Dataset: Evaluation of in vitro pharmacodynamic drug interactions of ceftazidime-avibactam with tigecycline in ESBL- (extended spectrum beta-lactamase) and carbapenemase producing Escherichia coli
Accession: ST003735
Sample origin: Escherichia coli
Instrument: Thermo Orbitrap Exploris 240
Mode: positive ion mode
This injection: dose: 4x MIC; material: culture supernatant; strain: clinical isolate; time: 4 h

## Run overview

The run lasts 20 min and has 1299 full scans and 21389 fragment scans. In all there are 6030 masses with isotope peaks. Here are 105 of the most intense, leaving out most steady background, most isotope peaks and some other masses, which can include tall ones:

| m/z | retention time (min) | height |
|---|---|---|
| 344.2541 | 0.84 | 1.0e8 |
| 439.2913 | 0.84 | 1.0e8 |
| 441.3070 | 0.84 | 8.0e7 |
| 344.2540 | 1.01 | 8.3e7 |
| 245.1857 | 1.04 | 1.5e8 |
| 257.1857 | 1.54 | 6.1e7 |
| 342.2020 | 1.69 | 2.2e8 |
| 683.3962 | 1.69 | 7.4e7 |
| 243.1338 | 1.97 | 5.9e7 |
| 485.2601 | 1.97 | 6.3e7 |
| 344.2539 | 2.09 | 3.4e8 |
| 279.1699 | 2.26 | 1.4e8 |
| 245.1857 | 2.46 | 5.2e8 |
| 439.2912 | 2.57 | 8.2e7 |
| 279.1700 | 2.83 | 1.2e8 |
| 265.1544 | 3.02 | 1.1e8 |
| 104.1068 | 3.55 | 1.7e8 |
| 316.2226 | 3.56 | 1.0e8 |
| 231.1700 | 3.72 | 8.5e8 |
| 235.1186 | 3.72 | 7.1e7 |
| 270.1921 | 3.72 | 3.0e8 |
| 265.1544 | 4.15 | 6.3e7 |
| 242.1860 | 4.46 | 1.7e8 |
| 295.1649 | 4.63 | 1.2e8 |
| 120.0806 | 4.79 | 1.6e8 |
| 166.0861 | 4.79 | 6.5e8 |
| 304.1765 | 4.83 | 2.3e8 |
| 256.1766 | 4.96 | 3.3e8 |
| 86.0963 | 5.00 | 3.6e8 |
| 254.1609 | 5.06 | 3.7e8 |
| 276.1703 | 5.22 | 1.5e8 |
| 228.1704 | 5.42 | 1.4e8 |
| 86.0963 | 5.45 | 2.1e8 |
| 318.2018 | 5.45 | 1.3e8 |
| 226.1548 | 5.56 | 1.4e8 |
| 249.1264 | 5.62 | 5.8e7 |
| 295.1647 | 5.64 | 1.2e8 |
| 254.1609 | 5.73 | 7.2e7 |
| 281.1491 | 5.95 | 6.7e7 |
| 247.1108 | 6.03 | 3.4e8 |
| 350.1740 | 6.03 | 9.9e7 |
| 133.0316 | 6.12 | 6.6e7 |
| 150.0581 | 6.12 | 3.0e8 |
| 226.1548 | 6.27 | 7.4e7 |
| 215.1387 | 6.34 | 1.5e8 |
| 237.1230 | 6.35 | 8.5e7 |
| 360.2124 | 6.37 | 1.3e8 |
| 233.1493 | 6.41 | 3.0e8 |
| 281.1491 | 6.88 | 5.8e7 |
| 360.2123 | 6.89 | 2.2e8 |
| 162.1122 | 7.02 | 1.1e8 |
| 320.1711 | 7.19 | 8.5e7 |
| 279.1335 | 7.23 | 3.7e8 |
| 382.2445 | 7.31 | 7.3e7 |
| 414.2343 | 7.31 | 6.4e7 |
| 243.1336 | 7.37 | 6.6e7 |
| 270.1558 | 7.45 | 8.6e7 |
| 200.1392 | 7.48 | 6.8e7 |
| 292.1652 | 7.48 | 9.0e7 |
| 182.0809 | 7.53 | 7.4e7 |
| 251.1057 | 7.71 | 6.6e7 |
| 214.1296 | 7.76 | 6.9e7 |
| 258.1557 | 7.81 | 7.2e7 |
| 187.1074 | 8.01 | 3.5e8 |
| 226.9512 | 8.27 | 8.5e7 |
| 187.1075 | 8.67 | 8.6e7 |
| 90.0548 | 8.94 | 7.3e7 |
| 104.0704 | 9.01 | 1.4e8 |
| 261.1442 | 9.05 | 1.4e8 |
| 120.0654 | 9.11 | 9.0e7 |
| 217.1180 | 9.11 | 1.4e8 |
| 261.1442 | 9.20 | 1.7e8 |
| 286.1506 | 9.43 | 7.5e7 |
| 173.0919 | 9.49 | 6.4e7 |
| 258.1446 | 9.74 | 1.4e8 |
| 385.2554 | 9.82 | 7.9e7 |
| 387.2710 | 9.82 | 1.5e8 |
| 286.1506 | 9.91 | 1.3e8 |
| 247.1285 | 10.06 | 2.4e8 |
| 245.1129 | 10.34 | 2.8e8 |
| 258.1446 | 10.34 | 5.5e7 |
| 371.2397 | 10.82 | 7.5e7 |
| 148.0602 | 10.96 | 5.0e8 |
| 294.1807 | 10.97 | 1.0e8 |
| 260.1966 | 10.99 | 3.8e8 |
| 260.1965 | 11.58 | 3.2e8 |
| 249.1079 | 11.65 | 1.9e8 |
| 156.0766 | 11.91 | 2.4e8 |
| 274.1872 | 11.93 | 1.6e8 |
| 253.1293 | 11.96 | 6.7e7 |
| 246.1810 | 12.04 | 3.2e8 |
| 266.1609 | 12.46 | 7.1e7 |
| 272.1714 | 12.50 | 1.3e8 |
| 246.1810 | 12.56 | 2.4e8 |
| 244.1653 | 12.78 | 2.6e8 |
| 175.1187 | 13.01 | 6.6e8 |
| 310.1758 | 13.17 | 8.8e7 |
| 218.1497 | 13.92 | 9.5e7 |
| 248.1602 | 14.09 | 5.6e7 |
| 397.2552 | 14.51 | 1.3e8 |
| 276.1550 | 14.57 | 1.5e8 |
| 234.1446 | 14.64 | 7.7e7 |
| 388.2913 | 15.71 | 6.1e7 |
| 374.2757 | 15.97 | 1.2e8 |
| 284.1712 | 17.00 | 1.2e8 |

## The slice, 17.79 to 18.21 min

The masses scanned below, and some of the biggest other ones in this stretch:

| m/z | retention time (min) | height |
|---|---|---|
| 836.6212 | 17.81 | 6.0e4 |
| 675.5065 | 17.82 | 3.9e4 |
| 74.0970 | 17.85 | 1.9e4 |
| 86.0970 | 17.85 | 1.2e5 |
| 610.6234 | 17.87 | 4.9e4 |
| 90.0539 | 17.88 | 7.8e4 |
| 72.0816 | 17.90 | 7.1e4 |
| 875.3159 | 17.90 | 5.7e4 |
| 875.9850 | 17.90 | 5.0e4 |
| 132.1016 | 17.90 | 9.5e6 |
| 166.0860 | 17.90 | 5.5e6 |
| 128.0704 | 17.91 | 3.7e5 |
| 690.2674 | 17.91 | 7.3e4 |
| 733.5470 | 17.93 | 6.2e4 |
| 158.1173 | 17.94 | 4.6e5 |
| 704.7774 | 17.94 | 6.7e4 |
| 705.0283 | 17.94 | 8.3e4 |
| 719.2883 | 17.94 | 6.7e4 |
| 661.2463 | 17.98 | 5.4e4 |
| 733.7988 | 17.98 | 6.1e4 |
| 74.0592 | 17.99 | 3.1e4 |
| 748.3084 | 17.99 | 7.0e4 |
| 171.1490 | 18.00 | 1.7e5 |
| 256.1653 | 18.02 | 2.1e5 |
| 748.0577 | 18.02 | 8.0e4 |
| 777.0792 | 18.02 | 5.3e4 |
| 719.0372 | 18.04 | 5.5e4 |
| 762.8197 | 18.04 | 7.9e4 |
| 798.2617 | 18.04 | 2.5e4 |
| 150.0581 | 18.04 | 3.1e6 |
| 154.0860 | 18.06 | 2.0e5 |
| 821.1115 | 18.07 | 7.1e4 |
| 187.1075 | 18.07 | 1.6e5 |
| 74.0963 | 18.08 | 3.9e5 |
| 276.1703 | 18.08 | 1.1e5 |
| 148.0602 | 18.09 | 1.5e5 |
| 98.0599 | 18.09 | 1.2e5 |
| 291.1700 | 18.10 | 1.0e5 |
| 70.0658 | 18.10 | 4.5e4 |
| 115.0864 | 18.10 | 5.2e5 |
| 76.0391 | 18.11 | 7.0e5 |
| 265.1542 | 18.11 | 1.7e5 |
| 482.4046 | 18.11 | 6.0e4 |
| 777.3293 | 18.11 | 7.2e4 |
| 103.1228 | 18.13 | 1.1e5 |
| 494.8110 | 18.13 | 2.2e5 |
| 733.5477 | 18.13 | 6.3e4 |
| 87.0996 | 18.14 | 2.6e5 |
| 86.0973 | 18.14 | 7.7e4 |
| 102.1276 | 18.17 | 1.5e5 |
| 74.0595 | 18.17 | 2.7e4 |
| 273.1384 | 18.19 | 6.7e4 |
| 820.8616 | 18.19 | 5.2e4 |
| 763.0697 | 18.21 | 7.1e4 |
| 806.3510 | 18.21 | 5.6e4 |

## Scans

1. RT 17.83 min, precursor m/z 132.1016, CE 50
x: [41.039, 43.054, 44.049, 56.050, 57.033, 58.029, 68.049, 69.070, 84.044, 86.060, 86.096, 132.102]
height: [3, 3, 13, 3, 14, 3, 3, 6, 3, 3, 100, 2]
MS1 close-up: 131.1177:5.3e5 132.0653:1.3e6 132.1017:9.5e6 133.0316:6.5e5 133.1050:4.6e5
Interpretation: Formula C6H13NO2, ion [M+H]+. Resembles Leucine (C(C(C)C)C(N)C(=O)O) but not peak for peak; possibly an isomer. The isomer Norleucine (CCCCC(N)C(=O)O) fits about as well.
Fragment ions: m/z 132.102 precursor; m/z 86.096 C5H12N+ (loss of CH2O2); m/z 69.070 C5H9+ (loss of CH5NO2); m/z 44.049 C2H6N+ (loss of C4H8O2); m/z 43.054 C3H7+ (loss of C3H7NO2); m/z 41.039 C3H5+ (loss of C3H9NO2)

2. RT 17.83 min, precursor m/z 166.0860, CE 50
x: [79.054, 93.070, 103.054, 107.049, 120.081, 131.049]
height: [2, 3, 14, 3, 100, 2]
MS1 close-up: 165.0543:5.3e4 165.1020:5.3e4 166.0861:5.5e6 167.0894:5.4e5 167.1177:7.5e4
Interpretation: Putatively Phenylalanine (C9H11NO2, [M+H]+): c1ccc(CC(N)C(=O)O)cc1.
Fragment ions: m/z 131.049 C9H7O+ (loss of H2O + NH3); m/z 120.081 C8H10N+ (loss of CH2O2); m/z 107.049 C7H7O+ (loss of C2H5NO); m/z 103.054 C8H7+ (loss of CH5NO2); m/z 93.070 C7H9+ (loss of C2H3NO2); m/z 79.054 C6H7+ (loss of C3H5NO2)

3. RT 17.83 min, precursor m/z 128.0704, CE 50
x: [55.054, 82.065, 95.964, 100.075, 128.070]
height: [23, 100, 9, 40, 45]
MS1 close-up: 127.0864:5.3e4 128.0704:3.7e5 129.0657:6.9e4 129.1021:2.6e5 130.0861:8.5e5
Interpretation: Ion formula C6H10NO2+; adduct and structure open. Estimated probability 1.00.
Possible structures (probability): O=C(O)C1=NCCCC1 as [M+H]+, p=0.31; Isoguvacine, O=C(O)C1=CCNCC1 as [M+H]+, p=0.07; O=C(O)C1CCC(O)CN1 as [M+H-H2O]+, p=0.04; 4-Methylene-proline, C=C1CNC(C(=O)O)C1 as [M+H]+, p=0.04; something else, p=0.54
Fragment ions: m/z 128.070 precursor; m/z 100.075 C5H10NO+ (loss of CO); m/z 82.065 C5H8N+ (loss of CH2O2); m/z 55.054 C4H7+ (loss of C2H3NO2)

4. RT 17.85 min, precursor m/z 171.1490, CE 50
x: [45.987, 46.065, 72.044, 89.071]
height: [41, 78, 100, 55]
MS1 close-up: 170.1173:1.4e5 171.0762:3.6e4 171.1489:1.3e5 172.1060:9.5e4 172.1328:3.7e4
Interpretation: Ion C9H19N2O+, likely [M+H]+ of C9H18N2O; structure open. Estimated probability 0.91.
Possible structures for C9H18N2O [M+H]+ (probability): 3-Cyclohexyl-1,1-dimethylurea, CN(C)C(=O)NC1CCCCC1, p=0.16; something else, p=0.84
Fragment ions: m/z 89.071 C3H9N2O+ (loss of C6H10); m/z 72.044 C3H6NO+ (loss of C6H13N); m/z 46.065 C2H8N+

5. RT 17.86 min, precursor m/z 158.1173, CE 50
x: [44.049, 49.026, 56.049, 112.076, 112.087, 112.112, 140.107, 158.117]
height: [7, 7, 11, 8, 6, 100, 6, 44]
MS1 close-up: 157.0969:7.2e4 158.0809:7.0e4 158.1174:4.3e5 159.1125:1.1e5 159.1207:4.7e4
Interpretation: Ion C8H16NO2+, likely [M+H]+ of C8H15NO2; structure open. Estimated probability 0.81.
Possible structures for C8H15NO2 [M+H]+ (probability): 2-(ethenylamino)-4-methylpentanoic acid, C=CNC(CC(C)C)C(=O)O, p=0.18; 2-methyl-4-(2-methylpropyl)-1,3-oxazolidin-5-one, CC(C)CC1NC(C)OC1=O, p=0.09; 2-(pentylideneamino)propanoic acid, CCCCC=NC(C)C(=O)O, p=0.06; C=CNC(C(=O)O)C(C)CC (in silico), p=0.05; something else, p=0.62
Fragment ions: m/z 158.117 precursor; m/z 140.107 C8H14NO+ (loss of H2O); m/z 112.112 C7H14N+ (loss of CH2O2); m/z 112.076 C6H10NO+ (loss of C2H6O); m/z 56.049 C3H6N+; m/z 44.049 C2H6N+

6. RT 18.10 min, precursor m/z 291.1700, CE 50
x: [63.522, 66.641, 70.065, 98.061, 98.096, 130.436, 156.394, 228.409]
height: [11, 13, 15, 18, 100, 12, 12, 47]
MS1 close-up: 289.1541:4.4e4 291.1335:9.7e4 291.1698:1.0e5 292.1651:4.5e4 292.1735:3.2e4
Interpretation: Tentatively ethyl piperidinoacetylaminobenzoate, CCOC(=O)c1ccc(NC(=O)CN2CCCCC2)cc1 or a related isomer (C16H22N2O3, [M+H]+). Estimated probability 0.52.
Possible structures for C16H22N2O3 [M+H]+ (probability): ethyl piperidinoacetylaminobenzoate, CCOC(=O)c1ccc(NC(=O)CN2CCCCC2)cc1, p=0.42; CN1CCCCC1C(=O)NC(Cc1ccccc1)C(=O)O, p=0.05; something else, p=0.53
Fragment ions: m/z 98.096 C6H12N+; m/z 98.061 C5H8NO+; m/z 70.065 C4H8N+

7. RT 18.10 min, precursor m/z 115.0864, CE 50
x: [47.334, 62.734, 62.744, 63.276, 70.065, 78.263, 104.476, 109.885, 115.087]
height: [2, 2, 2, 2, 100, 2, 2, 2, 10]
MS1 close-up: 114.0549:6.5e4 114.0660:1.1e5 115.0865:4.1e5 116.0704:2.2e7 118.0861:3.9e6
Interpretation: Ion formula C5H11N2O+; adduct and structure open. This scan alone may not settle the call. Estimated probability 0.98.
Fragment ions: m/z 115.087 precursor; m/z 70.065 C4H8N+ (loss of CH3NO)

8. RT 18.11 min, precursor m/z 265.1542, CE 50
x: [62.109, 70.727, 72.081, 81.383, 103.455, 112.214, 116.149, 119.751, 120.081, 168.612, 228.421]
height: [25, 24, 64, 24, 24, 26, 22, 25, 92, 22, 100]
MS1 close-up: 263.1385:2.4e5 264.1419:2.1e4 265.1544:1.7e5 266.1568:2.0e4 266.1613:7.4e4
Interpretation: Tentative composition C14H21N2O3+. Much of the strong signal is not assigned to this ion.

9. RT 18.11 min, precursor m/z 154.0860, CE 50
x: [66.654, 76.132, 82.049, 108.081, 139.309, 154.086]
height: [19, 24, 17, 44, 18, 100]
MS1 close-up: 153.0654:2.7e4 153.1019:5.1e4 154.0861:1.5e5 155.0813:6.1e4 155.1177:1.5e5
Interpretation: Ion formula C8H12NO2+; adduct and structure open. This scan alone may not settle the call.

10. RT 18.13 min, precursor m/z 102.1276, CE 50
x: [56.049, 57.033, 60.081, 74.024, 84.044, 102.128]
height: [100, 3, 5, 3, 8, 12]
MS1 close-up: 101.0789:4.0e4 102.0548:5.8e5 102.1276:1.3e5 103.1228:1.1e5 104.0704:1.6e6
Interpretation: Ion formula C6H16N+; adduct and structure open. The spectrum may be mixed.

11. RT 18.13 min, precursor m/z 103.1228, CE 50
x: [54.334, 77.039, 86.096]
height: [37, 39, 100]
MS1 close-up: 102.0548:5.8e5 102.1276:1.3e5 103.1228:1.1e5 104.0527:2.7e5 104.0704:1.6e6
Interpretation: [M+H]+ of C5H14N2, probably Cadaverine, NCCCCCN. Estimated probability 0.85.
Possible structures for C5H14N2 [M+H]+ (probability): Cadaverine, NCCCCCN, p=0.85; something else, p=0.15
Fragment ions: m/z 86.096 C5H12N+ (loss of NH3)

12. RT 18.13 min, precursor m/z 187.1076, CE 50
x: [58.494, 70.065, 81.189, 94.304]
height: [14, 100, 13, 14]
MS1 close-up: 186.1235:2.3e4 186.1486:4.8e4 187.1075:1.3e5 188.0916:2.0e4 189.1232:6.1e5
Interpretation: Ion C8H15N2O3+, likely [M+H]+ of C8H14N2O3; structure open. Estimated probability 0.78. Class: Carboxylic acids and derivatives. This scan alone may not settle the call.
Possible structures for C8H14N2O3 [M+H]+ (probability): Alanyl-proline, CC(N)C(=O)N1CCCC1C(=O)O, p=0.31; Methyl prolylglycinate, COC(=O)CNC(=O)C1CCCN1, p=0.04; something else, p=0.65
Fragment ions: m/z 70.065 C4H8N+

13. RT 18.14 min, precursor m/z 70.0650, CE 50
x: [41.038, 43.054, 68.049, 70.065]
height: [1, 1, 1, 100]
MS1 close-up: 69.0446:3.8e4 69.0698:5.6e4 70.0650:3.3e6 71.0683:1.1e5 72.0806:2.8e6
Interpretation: Ion formula C4H8N+; adduct and structure open. Estimated probability 0.99.
Fragment ions: m/z 70.065 precursor; m/z 43.054 C3H7+ (loss of HCN); m/z 41.038 C3H5+ (loss of CH3N)

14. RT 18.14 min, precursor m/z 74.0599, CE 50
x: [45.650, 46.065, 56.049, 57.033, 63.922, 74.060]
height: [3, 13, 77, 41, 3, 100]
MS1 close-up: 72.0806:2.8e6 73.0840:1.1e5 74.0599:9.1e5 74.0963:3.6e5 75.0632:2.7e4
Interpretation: Ion C3H8NO+, likely [M+H]+ of C3H7NO; structure open. Estimated probability 0.89.
Possible structures for C3H7NO [M+H]+ (probability): Aminoacetone, CC(=O)CN, p=0.39; Propanamide, CCC(N)=O, p=0.09; 2-aminoprop-2-en-1-ol, C=C(N)CO, p=0.03; something else, p=0.49
Fragment ions: m/z 74.060 precursor; m/z 57.033 C3H5O+ (loss of NH3); m/z 56.049 C3H6N+ (loss of H2O); m/z 46.065 C2H8N+ (loss of CO)

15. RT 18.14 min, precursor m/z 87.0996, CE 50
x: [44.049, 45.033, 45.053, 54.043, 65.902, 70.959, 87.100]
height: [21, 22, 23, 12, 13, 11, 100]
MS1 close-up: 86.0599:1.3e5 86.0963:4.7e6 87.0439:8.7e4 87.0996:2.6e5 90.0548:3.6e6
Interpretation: Ion formula C5H12N+; adduct and structure open. The selected precursor is its M+1 isotope peak.

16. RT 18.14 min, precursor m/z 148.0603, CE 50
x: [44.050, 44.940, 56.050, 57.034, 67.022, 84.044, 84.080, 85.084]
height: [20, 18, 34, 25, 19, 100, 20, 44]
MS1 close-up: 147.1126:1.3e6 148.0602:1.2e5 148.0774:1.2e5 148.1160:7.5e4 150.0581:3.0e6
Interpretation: [M+H]+ of C5H9NO4, probably glutamic acid, NC(CCC(=O)O)C(=O)O. Estimated probability 0.85. Class: Carboxylic acids and derivatives. The spectrum may be mixed.
Possible structures for C5H9NO4 [M+H]+ (probability): glutamic acid, NC(CCC(=O)O)C(=O)O, p=0.85; something else, p=0.15
Fragment ions: m/z 84.044 C4H6NO+ (loss of CH2O2 + H2O); m/z 57.034 C3H5O+ (loss of C2H5NO3); m/z 56.050 C3H6N+ (loss of C2H4O4); m/z 44.050 C2H6N+

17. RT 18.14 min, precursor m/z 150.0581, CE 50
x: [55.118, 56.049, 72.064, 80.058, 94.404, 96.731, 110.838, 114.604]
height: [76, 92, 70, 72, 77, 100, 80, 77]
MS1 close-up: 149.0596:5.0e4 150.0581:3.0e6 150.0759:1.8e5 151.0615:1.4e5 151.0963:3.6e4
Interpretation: Ion C5H12NO2S+, likely [M+H]+ of C5H11NO2S; structure open. Much of the strong signal is not assigned to this ion.

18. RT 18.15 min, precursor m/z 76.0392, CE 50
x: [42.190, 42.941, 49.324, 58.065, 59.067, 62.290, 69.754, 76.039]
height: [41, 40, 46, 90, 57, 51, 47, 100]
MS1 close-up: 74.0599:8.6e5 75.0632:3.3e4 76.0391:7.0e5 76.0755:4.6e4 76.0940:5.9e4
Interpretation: Tentative composition C2H6NO2+. Much of the strong signal is not assigned to this ion.

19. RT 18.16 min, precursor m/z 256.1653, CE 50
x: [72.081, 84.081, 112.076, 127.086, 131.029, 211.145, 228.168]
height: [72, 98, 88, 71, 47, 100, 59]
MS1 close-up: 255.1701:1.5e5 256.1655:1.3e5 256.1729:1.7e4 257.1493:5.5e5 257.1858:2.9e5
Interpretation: Ion formula C12H22N3O3+; adduct and structure open. Estimated probability 0.99.
Fragment ions: m/z 127.086 C6H11N2O+; m/z 112.076 C6H10NO+; m/z 84.081 C5H10N+; m/z 72.081 C4H10N+

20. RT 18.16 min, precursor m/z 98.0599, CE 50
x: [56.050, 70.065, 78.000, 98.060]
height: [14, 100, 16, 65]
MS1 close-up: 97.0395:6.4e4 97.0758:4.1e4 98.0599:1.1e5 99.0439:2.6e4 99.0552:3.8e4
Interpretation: Ion C5H8NO+, likely [M+H]+ of C5H7NO; structure open. Estimated probability 0.77.
Fragment ions: m/z 98.060 precursor; m/z 70.065 C4H8N+ (loss of CO); m/z 56.050 C3H6N+ (loss of C2H2O)

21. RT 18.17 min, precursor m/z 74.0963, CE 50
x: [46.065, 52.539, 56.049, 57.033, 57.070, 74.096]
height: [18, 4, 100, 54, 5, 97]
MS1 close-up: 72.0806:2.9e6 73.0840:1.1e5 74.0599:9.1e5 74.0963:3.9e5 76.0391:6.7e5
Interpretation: Ion C4H12N+, likely [M+H]+ of C4H11N; structure open. The spectrum may be mixed.

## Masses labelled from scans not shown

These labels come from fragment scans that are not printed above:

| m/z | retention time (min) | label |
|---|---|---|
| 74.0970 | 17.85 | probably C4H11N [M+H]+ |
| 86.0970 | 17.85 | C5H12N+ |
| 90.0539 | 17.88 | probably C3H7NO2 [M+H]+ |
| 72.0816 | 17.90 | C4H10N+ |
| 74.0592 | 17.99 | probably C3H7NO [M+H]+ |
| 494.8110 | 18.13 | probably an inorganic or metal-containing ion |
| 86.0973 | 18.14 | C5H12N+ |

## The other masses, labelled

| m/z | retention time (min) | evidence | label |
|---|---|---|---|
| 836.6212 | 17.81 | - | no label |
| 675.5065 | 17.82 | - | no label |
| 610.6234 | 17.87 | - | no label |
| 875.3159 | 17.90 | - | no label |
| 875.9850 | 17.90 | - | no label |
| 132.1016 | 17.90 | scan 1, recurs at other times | tentatively Leucine or an isomer, C6H13NO2 [M+H]+ (perhaps background, or a peak's tail) |
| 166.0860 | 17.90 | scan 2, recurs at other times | putatively Phenylalanine, C9H11NO2 [M+H]+ (perhaps background, or a peak's tail) |
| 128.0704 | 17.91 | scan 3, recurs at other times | C6H10NO2+ (perhaps background, or a peak's tail) |
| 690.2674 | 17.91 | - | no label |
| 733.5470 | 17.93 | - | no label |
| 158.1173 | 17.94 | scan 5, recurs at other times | probably C8H15NO2 [M+H]+ (perhaps background, or a peak's tail) |
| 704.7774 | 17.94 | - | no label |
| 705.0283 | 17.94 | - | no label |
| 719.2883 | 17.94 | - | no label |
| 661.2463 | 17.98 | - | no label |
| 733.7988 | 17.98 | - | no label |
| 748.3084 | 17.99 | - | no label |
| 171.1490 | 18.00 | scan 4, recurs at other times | probably C9H18N2O [M+H]+ (perhaps background, or a peak's tail) |
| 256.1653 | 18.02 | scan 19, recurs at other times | C12H22N3O3+ (perhaps background, or a peak's tail) |
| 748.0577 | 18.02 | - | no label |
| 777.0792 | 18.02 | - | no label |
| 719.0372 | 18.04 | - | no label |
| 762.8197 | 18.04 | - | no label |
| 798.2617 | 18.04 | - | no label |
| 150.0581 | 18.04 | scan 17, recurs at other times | probably C5H11NO2S [M+H]+ (the spectrum may be mixed) (perhaps background, or a peak's tail) |
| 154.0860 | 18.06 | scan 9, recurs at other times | probably C8H12NO2+ (perhaps background, or a peak's tail) |
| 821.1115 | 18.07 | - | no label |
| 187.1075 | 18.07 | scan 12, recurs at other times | probably C8H14N2O3 [M+H]+ (perhaps background, or a peak's tail) |
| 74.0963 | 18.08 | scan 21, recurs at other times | probably C4H11N [M+H]+ (the spectrum may be mixed) (perhaps background, or a peak's tail) |
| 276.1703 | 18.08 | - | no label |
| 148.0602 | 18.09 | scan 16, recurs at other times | likely glutamic acid, C5H9NO4 [M+H]+ (the spectrum may be mixed) (perhaps background, or a peak's tail) |
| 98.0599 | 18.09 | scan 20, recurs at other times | probably C5H7NO [M+H]+ (perhaps background, or a peak's tail) |
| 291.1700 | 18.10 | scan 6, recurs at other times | tentatively ethyl piperidinoacetylaminobenzoate or an isomer, C16H22N2O3 [M+H]+ (perhaps background, or a peak's tail) |
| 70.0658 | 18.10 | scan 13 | C4H8N+ |
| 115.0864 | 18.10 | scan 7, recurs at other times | probably C5H11N2O+ (perhaps background, or a peak's tail) |
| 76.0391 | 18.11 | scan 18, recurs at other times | tentatively C2H6NO2+ (the spectrum may be mixed) (perhaps background, or a peak's tail) |
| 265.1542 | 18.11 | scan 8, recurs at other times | tentatively C14H21N2O3+ (the spectrum may be mixed) (perhaps background, or a peak's tail) |
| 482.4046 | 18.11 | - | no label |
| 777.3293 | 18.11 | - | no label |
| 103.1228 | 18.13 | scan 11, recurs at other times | likely Cadaverine, C5H14N2 [M+H]+ (perhaps background, or a peak's tail) |
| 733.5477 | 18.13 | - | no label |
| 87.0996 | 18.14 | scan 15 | perhaps an isotope peak of C5H12N+ |
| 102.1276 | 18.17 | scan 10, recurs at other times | probably C6H16N+ (the spectrum may be mixed) (perhaps background, or a peak's tail) |
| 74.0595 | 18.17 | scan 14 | probably C3H7NO [M+H]+ |
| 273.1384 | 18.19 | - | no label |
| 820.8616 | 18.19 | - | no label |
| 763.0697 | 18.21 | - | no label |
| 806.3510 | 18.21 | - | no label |